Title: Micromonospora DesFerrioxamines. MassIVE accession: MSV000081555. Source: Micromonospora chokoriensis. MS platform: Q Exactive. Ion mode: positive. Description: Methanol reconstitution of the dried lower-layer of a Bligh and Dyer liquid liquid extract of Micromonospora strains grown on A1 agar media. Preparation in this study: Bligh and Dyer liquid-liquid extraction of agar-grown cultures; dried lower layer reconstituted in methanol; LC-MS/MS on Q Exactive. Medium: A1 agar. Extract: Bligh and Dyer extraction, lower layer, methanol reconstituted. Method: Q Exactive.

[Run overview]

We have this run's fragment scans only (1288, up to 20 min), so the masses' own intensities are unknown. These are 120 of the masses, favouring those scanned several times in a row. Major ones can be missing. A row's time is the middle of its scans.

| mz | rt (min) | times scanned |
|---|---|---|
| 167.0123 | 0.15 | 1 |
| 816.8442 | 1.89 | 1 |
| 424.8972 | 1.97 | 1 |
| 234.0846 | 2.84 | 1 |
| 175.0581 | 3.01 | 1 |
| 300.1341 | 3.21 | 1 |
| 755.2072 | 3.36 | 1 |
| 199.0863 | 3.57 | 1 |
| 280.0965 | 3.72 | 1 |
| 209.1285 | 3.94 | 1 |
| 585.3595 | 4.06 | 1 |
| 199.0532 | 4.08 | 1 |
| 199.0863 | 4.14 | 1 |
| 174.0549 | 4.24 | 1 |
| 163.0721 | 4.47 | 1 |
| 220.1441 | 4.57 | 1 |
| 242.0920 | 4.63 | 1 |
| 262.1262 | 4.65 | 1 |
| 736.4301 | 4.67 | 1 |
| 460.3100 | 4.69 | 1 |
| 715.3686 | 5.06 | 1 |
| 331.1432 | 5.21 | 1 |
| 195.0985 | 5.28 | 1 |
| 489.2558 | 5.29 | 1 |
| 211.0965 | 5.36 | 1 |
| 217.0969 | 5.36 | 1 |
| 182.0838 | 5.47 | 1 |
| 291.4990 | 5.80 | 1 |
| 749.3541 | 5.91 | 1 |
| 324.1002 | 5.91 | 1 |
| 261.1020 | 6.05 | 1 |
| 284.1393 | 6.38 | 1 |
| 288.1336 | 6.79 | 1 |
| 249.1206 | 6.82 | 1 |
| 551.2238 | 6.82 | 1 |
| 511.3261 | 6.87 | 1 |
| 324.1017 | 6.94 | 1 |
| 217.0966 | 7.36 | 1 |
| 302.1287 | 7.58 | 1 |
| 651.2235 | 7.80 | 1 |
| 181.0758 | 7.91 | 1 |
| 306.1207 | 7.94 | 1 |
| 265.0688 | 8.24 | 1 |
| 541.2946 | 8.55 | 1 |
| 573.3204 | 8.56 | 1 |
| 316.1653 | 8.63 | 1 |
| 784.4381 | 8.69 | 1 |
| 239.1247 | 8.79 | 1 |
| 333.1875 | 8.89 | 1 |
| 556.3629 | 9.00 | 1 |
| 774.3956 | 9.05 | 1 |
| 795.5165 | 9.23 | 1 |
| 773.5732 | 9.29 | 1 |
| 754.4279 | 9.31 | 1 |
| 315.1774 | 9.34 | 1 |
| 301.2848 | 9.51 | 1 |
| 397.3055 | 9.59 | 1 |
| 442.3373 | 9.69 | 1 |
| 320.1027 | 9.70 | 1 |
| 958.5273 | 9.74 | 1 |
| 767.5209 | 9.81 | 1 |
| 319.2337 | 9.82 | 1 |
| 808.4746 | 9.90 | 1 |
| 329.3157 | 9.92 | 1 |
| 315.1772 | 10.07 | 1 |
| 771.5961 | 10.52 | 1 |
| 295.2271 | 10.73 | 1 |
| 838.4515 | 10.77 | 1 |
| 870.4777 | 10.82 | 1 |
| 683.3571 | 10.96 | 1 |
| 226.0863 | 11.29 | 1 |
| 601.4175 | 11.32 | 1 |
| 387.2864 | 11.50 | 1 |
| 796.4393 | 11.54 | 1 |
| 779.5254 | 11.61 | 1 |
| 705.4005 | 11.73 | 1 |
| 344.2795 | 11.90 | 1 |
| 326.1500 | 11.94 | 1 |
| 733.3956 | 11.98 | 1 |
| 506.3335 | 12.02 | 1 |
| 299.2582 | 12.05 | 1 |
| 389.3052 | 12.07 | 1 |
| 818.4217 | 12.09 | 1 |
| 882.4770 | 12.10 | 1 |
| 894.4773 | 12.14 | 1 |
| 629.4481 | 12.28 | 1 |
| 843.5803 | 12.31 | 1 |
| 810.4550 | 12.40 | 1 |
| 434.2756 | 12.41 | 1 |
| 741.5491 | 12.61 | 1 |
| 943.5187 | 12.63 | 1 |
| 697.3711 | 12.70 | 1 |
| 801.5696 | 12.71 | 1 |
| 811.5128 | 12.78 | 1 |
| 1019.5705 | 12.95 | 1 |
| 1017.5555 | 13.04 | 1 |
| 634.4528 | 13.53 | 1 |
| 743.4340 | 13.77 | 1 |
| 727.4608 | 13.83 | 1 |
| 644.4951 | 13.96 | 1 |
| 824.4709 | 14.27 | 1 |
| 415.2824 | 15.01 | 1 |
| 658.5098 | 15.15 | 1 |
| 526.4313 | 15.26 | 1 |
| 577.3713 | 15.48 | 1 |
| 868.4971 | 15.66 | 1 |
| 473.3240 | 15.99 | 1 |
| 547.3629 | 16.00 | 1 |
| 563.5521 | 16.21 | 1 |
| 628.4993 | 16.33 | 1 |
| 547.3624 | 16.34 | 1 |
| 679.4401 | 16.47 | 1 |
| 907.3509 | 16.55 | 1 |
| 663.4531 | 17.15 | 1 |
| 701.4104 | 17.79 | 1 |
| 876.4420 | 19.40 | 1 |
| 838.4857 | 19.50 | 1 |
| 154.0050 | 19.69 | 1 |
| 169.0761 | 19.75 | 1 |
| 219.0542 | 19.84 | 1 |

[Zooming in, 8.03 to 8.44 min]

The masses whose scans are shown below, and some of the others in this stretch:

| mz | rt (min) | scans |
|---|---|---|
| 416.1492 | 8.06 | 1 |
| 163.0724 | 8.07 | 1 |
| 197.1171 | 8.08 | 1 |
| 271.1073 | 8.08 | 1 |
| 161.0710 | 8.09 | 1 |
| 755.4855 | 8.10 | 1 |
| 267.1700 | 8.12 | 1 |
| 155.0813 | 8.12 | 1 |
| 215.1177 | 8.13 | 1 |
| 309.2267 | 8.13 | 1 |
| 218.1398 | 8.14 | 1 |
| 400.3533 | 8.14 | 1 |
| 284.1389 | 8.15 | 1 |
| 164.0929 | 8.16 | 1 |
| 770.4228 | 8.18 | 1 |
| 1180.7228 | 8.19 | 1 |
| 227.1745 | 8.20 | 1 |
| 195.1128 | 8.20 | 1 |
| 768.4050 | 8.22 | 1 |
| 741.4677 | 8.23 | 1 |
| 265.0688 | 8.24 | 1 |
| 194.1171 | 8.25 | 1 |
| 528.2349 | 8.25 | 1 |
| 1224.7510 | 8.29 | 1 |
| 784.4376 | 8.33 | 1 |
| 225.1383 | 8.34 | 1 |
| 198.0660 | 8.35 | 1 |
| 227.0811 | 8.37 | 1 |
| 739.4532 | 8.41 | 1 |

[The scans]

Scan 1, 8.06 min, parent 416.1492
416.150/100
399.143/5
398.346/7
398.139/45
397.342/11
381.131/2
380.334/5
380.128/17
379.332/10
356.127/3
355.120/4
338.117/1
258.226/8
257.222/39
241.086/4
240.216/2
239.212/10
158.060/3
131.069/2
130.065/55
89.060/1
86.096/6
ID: Losses from the precursor: H2O to 398.139, 2 H2O to 380.128. Small ions: 130.065 C9H8N+, 86.096 C5H12N+. Formula: undetermined. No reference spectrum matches.

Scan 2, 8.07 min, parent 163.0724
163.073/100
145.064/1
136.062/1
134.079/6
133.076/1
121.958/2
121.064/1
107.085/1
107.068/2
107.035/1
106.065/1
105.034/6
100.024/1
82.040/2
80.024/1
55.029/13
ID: Small ions: 133.076 C8H9N2+, 106.065 C7H8N+, 82.040 C3H4N3+, 55.029 C2H3N2+. Formula: undetermined. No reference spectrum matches.

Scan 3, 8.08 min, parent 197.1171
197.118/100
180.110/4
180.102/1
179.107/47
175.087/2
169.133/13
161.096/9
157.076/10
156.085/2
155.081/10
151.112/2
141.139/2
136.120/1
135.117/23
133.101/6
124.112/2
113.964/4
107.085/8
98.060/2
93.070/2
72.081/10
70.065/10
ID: Losses from the precursor: H2O to 179.107, 2 H2O to 161.096, CH2O2 + H2O to 133.101. Small ions: 135.117 C10H15+, 133.101 C10H13+, 107.085 C8H11+, 72.081 C4H10N+. Formula: undetermined. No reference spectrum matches.

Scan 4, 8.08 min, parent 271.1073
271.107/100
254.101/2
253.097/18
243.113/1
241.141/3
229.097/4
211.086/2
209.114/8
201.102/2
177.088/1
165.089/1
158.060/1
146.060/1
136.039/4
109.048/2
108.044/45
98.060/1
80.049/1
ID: C15H15N2O3+; most likely C15H14N2O3 as [M+H]+. No structure assigned.
Peaks: 108.044 C6H6NO+ | 136.039 C7H6NO2+ | 229.097 C13H13N2O2+ | 253.097 C15H13N2O2+ | 271.107 precursor
Candidates for C15H14N2O3 [M+H]+, with the chance of each: CC(=O)c1ccc(NC(=O)c2noc3c2CCC3)cc1, p=7% | N-(3-acetylphenyl)-2-methyl-6-oxo-1H-pyridine-4-carboxamide, CC(=O)c1cccc(NC(=O)c2cc(C)[nH]c(=O)c2)c1, p=4% | N-(4-acetylphenyl)-2-methyl-6-oxo-1H-pyridine-4-carboxamide, CC(=O)c1ccc(NC(=O)c2cc(C)[nH]c(=O)c2)cc1, p=3% | CC(=O)Nc1ccc(Oc2ccc(NC=O)cc2)cc1 (in silico), p=3% | other, p=83%

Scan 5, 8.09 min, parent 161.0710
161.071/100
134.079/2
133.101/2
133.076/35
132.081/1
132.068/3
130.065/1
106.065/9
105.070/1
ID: C9H9N2O+; most likely C9H8N2O as [M+H]+. No structure assigned.
Peaks: 106.065 C7H8N+ | 133.076 C8H9N2+ | 161.071 precursor
Candidates for C9H8N2O [M+H]+, with the chance of each: N-(1H-indol-3-yl)formamide, O=CNc1c[nH]c2ccccc12, p=20% | 4-(1,3-oxazol-5-yl)aniline, Nc1ccc(-c2cnco2)cc1, p=4% | other, p=76%

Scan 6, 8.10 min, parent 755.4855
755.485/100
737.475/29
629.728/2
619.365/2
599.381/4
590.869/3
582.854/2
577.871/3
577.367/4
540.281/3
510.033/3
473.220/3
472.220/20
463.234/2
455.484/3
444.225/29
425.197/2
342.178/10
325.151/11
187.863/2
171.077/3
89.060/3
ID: Losses from the precursor: H2O to 737.475. Small ions: 89.060 C4H9O2+. Candidate ion formulas, none certain: C43H67N2O9+, score 0.40. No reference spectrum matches.

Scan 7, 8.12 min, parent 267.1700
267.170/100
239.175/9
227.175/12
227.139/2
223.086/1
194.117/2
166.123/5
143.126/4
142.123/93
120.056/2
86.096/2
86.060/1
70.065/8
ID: C14H23N2O3+; most likely C14H22N2O3 as [M+H]+. No structure assigned.
Peaks: 70.065 C4H8N+ | 142.123 C8H16NO+ | 166.123 C10H16NO+ | 239.175 C13H23N2O2+ | 267.170 precursor

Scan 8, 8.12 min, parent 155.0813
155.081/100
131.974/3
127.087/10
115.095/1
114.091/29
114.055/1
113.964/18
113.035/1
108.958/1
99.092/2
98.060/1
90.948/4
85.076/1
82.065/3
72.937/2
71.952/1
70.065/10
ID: Ion formula C7H11N2O2+; adduct and structure open.

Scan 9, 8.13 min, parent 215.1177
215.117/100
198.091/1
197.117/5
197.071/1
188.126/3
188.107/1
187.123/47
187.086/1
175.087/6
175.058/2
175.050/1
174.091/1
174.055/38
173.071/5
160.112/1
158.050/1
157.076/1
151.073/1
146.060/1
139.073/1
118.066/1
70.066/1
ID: C13H15N2O+; most likely C13H14N2O as [M+H]+. No structure assigned.
Peaks: 173.071 C10H9N2O+ | 175.087 C10H11N2O+ | 187.123 C12H15N2+ | 215.117 precursor
Candidates, with the chance of each: Mofebutazone, CCCCC1C(=O)NN(c2ccccc2)C1=O as [M+H-H2O]+, p=13% | CC12CCCCC(C#N)(C#N)C1=CCC2=O as [M+H]+, p=4% | Cc1cc(C=O)cn2c3c(nc12)CCCC3 as [M+H]+, p=3% | 2-(1,3,3-trimethyl-2-oxoindol-5-yl)acetonitrile, CN1C(=O)C(C)(C)c2cc(CC#N)ccc21 as [M+H]+, p=3% | other, p=77%

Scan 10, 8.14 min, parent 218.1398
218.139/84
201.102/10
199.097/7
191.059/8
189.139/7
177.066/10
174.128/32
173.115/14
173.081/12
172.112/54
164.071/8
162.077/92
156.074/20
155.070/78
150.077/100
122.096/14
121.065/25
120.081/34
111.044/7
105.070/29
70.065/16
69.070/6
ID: C11H16N5+; most likely C11H15N5 as [M+H]+. No structure assigned.
Peaks: 69.070 C5H9+ | 70.065 C4H8N+ | 105.070 C8H9+ | 120.081 C8H10N+ | 122.096 C8H12N+ | 150.077 C6H8N5+ | 162.077 C7H8N5+ | 218.139 precursor
Candidates for C11H15N5 [M+H]+, with the chance of each: 9-methyl-N-(3-methylbut-2-enyl)purin-6-amine, CC(C)=CCNc1ncnc2c1ncn2C, p=41% | CC(C)=CCNc1ncnc2c1cnn2C, p=11% | 7-methyl-N-(3-methylbut-2-enyl)purin-6-amine, CC(C)=CCNc1ncnc2ncn(C)c12, p=5% | N-methyl-N-(3-methylbut-2-enyl)-7H-purin-6-amine, CC(C)=CCN(C)c1ncnc2nc[nH]c12, p=3% | other, p=40%

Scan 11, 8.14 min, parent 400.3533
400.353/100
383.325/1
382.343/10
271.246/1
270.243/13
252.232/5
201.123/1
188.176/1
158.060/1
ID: C22H46N3O3+; most likely C22H45N3O3 as [M+H]+. No structure assigned.
Peaks: 188.176 C9H22N3O+ | 201.123 C9H17N2O3+ | 252.232 C16H30NO+ | 270.243 C16H32NO2+ | 382.343 C22H44N3O2+ | 400.353 precursor

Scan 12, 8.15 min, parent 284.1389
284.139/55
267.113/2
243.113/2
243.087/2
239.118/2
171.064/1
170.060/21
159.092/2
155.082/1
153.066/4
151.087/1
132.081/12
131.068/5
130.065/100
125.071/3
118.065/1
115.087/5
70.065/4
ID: Neutral formula C16H17N3O2 ([M+H]+); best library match cyclo(L-Trp-L-Pro), SMILES O=C1NC(Cc2c[nH]c3ccccc23)C(=O)N2CCCC12.
Peaks: 115.087 C5H11N2O+ | 118.065 C8H8N+ (*c1c[nH]c2ccccc12) | 125.071 C6H9N2O+ | 130.065 C9H8N+ indolylmethyl (quinolinium) | 132.081 C9H10N+ (*Cc1c[nH]c2ccccc12) | 153.066 C7H9N2O2+ (*C1NC(=O)C2CCCN2C1=O) | 155.082 C7H11N2O2+ (*C1NC(=O)C2CCCN2C1=O) | 159.092 C10H11N2+ tryptophan immonium | 170.060 C11H8NO+ | 239.118 C15H15N2O+ | 284.139 precursor

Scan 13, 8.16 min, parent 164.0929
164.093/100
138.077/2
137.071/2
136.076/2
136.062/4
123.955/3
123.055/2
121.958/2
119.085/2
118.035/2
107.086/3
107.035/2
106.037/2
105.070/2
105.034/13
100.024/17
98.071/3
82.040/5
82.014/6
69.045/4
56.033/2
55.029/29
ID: C7H10N5+; most likely C7H9N5 as [M+H]+. No structure assigned.
Peaks: 55.029 C2H3N2+ | 69.045 C3H5N2+ | 82.040 C3H4N3+ | 98.071 C4H8N3+ | 136.062 C5H6N5+ | 138.077 C5H8N5+ | 164.093 precursor
Candidates, with the chance of each: 3,9-dimethyladenine, Cn1cnc2c(N)nc[n+](C)c21 as [M]+, p=9% | 3,6,7-trimethyl-[1,2,4]triazolo[4,3-b][1,2,4]triazine, Cc1nc2nnc(C)n2nc1C as [M+H]+, p=5% | CCNc1ncnc2c1CN=N2 as [M+H]+ (in silico), p=3% | other, p=83%

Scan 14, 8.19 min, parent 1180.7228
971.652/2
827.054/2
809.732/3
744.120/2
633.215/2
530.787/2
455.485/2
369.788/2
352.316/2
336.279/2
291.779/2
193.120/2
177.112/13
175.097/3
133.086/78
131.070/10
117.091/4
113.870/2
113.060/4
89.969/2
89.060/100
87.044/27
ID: Tentatively OCCOCCOCCOCCOCCOCCOCCOCCOCCOCCOCCOCCOCCOCCOCCOCCOCCOCCOCCOCCOCCOCCOCCOCCOCCOCCO (C52H106O27, [M+NH4]+).
Peaks: 87.044 C4H7O2+ | 89.060 C4H9O2+ | 117.091 C6H13O2+ | 131.070 C6H11O3+ | 133.086 C6H13O3+ | 177.112 C8H17O4+
Candidates for C52H106O27 [M+NH4]+, with the chance of each: OCCOCCOCCOCCOCCOCCOCCOCCOCCOCCOCCOCCOCCOCCOCCOCCOCCOCCOCCOCCOCCOCCOCCOCCOCCOCCO, p=55% | other, p=45%

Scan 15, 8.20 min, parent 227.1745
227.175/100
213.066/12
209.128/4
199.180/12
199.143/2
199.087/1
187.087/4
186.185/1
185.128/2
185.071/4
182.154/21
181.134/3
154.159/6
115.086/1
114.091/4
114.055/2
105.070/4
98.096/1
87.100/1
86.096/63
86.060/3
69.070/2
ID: C12H23N2O2+; most likely C12H22N2O2 as [M+H]+. No structure assigned. Class: Carboxylic acids and derivatives.
Peaks: 86.060 C4H8NO+ | 86.096 C5H12N+ | 105.070 C8H9+ | 114.091 C6H12NO+ | 154.159 C10H20N+ | 181.134 C10H17N2O+ | 182.154 C11H20NO+ | 199.180 C11H23N2O+ | 227.175 precursor
Candidates for C12H22N2O2 [M+H]+, with the chance of each: Cyclo(L-leucyl-leucyl), CC(C)CC1NC(=O)C(CC(C)C)NC1=O, p=51% | Cyclo-(Leu-Ile), CCC(C)C1N=C(O)C(CC(C)C)N=C1O, p=4% | other, p=45%

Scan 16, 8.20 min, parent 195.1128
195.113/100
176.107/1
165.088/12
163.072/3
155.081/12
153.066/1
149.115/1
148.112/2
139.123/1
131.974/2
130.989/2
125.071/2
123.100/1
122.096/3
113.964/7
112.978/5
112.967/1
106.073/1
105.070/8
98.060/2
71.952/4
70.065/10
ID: C10H15N2O2+; most likely C10H14N2O2 as [M+H]+. No structure assigned.

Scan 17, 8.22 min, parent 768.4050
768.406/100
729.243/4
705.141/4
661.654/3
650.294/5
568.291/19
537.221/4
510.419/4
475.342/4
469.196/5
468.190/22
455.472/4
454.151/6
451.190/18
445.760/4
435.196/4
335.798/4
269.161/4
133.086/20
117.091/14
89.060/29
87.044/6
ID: Small ions: 133.086 C6H13O3+, 89.060 C4H9O2+, 87.044 C4H7O2+. Formula: undetermined. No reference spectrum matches.

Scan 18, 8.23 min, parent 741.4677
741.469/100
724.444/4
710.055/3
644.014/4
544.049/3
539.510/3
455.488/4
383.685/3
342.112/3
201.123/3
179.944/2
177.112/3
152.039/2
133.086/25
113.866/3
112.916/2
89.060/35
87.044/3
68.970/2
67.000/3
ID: Losses from the precursor: NH3 to 724.444. Small ions: 89.060 C4H9O2+, 87.044 C4H7O2+. Formula: undetermined. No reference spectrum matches.

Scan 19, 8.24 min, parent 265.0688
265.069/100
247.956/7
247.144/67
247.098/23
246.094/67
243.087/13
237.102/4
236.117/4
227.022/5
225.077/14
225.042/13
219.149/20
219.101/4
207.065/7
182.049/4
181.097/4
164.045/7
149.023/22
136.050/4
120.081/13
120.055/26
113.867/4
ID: Small ions: 120.055 C6H6N3+. Formula: undetermined. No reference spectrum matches.

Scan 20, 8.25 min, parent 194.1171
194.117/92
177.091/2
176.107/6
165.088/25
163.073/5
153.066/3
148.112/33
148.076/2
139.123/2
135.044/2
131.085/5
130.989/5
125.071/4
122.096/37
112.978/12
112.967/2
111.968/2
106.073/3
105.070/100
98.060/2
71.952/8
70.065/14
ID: Ion formula probably C11H16NO2+. This spectrum alone may not be enough to confirm it.
Peaks: 70.065 C4H8N+ | 105.070 C8H9+ | 122.096 C8H12N+ | 131.085 C10H11+ | 148.112 C10H14N+ | 176.107 C11H14NO+ | 194.117 precursor

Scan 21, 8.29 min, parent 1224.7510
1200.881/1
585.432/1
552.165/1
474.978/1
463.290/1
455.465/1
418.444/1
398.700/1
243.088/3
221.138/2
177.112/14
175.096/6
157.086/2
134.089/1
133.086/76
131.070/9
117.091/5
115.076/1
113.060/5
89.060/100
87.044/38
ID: C54H114NO28+; most likely C54H110O28 as [M+NH4]+. No structure assigned.
Peaks: 87.044 C4H7O2+ | 89.060 C4H9O2+ | 113.060 C6H9O2+ | 117.091 C6H13O2+ | 131.070 C6H11O3+ | 133.086 C6H13O3+ | 175.096 C8H15O4+ | 177.112 C8H17O4+
Candidates for C54H110O28 [M+NH4]+, with the chance of each: heptacosaethylene glycol, OCCOCCOCCOCCOCCOCCOCCOCCOCCOCCOCCOCCOCCOCCOCCOCCOCCOCCOCCOCCOCCOCCOCCOCCOCCOCCOCCO, p=43% | other, p=57%

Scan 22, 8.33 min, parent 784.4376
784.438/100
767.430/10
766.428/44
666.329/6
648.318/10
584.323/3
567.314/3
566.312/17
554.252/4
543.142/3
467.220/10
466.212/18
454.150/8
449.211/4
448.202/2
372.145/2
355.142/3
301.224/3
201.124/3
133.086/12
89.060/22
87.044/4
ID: Losses from the precursor: H2O to 766.428. Small ions: 89.060 C4H9O2+, 87.044 C4H7O2+. Formula: undetermined. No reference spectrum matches.

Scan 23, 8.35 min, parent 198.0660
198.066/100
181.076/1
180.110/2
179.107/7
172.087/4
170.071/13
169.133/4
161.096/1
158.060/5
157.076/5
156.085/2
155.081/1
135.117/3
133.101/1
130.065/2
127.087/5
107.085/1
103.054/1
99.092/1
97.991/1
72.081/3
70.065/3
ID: Losses from the precursor: CO to 170.071. Small ions: 133.101 C10H13+, 130.065 C9H8N+, 107.085 C8H11+, 103.054 C8H7+, 72.081 C4H10N+, 70.065 C4H8N+. Formula: undetermined. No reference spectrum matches.

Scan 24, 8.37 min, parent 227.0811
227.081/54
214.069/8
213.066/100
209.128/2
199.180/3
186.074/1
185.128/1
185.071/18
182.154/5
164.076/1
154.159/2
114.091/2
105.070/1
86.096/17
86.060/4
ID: Ion formula probably C13H11N2O2+. This spectrum alone may not be enough to confirm it.
Peaks: 185.071 C11H9N2O+ | 213.066 C12H9N2O2+ | 227.081 precursor

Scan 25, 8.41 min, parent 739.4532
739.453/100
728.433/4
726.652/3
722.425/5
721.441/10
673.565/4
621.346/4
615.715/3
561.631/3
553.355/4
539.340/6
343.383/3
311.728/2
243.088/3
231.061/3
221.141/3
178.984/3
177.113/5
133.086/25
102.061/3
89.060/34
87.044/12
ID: Losses from the precursor: NH3 to 722.425, H2O to 721.441. Small ions: 89.060 C4H9O2+, 87.044 C4H7O2+. Formula: undetermined. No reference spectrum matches.

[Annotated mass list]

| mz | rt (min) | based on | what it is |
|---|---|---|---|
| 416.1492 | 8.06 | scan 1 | unlabelled |
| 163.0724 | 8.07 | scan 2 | unlabelled |
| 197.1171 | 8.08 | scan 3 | unlabelled |
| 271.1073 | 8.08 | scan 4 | probably C15H14N2O3 [M+H]+ |
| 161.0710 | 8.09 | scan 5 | probably C9H8N2O [M+H]+ |
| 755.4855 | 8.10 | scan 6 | unlabelled |
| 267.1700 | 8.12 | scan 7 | probably C14H22N2O3 [M+H]+ |
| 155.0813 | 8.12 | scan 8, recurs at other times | probably C7H11N2O2+ (perhaps background, or a peak's tail) |
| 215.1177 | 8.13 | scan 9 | probably C13H14N2O [M+H]+ |
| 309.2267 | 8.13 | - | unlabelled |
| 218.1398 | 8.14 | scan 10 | probably C11H15N5 [M+H]+ |
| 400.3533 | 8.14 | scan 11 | probably C22H45N3O3 [M+H]+ |
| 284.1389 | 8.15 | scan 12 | putatively cyclo(L-Trp-L-Pro), C16H17N3O2 [M+H]+ |
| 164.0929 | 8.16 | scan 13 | probably C7H9N5 [M+H]+ |
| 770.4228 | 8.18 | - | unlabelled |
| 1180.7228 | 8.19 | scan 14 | tentatively OCCOCCOCCOCCOCCOCCOCCOCCOCCOCCOCCOCCOCCOCCOCCOCCOCCOCCOCCOCCOCCOCCOCCOCCOCCOCCO, C52H106O27 [M+NH4]+, usually a lab contaminant |
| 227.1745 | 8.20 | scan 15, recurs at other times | probably C12H22N2O2 [M+H]+ (perhaps background, or a peak's tail) |
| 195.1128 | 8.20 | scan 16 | probably C10H14N2O2 [M+H]+ |
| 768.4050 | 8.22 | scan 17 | unlabelled |
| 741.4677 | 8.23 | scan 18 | unlabelled |
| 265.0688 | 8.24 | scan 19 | unlabelled |
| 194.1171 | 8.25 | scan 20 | tentatively C11H16NO2+ |
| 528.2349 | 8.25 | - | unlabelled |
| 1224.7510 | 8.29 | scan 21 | probably C54H110O28 [M+NH4]+ |
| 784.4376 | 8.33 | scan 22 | unlabelled |
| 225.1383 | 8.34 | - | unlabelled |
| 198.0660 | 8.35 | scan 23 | unlabelled |
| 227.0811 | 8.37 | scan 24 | tentatively C13H11N2O2+ |
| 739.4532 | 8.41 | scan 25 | unlabelled |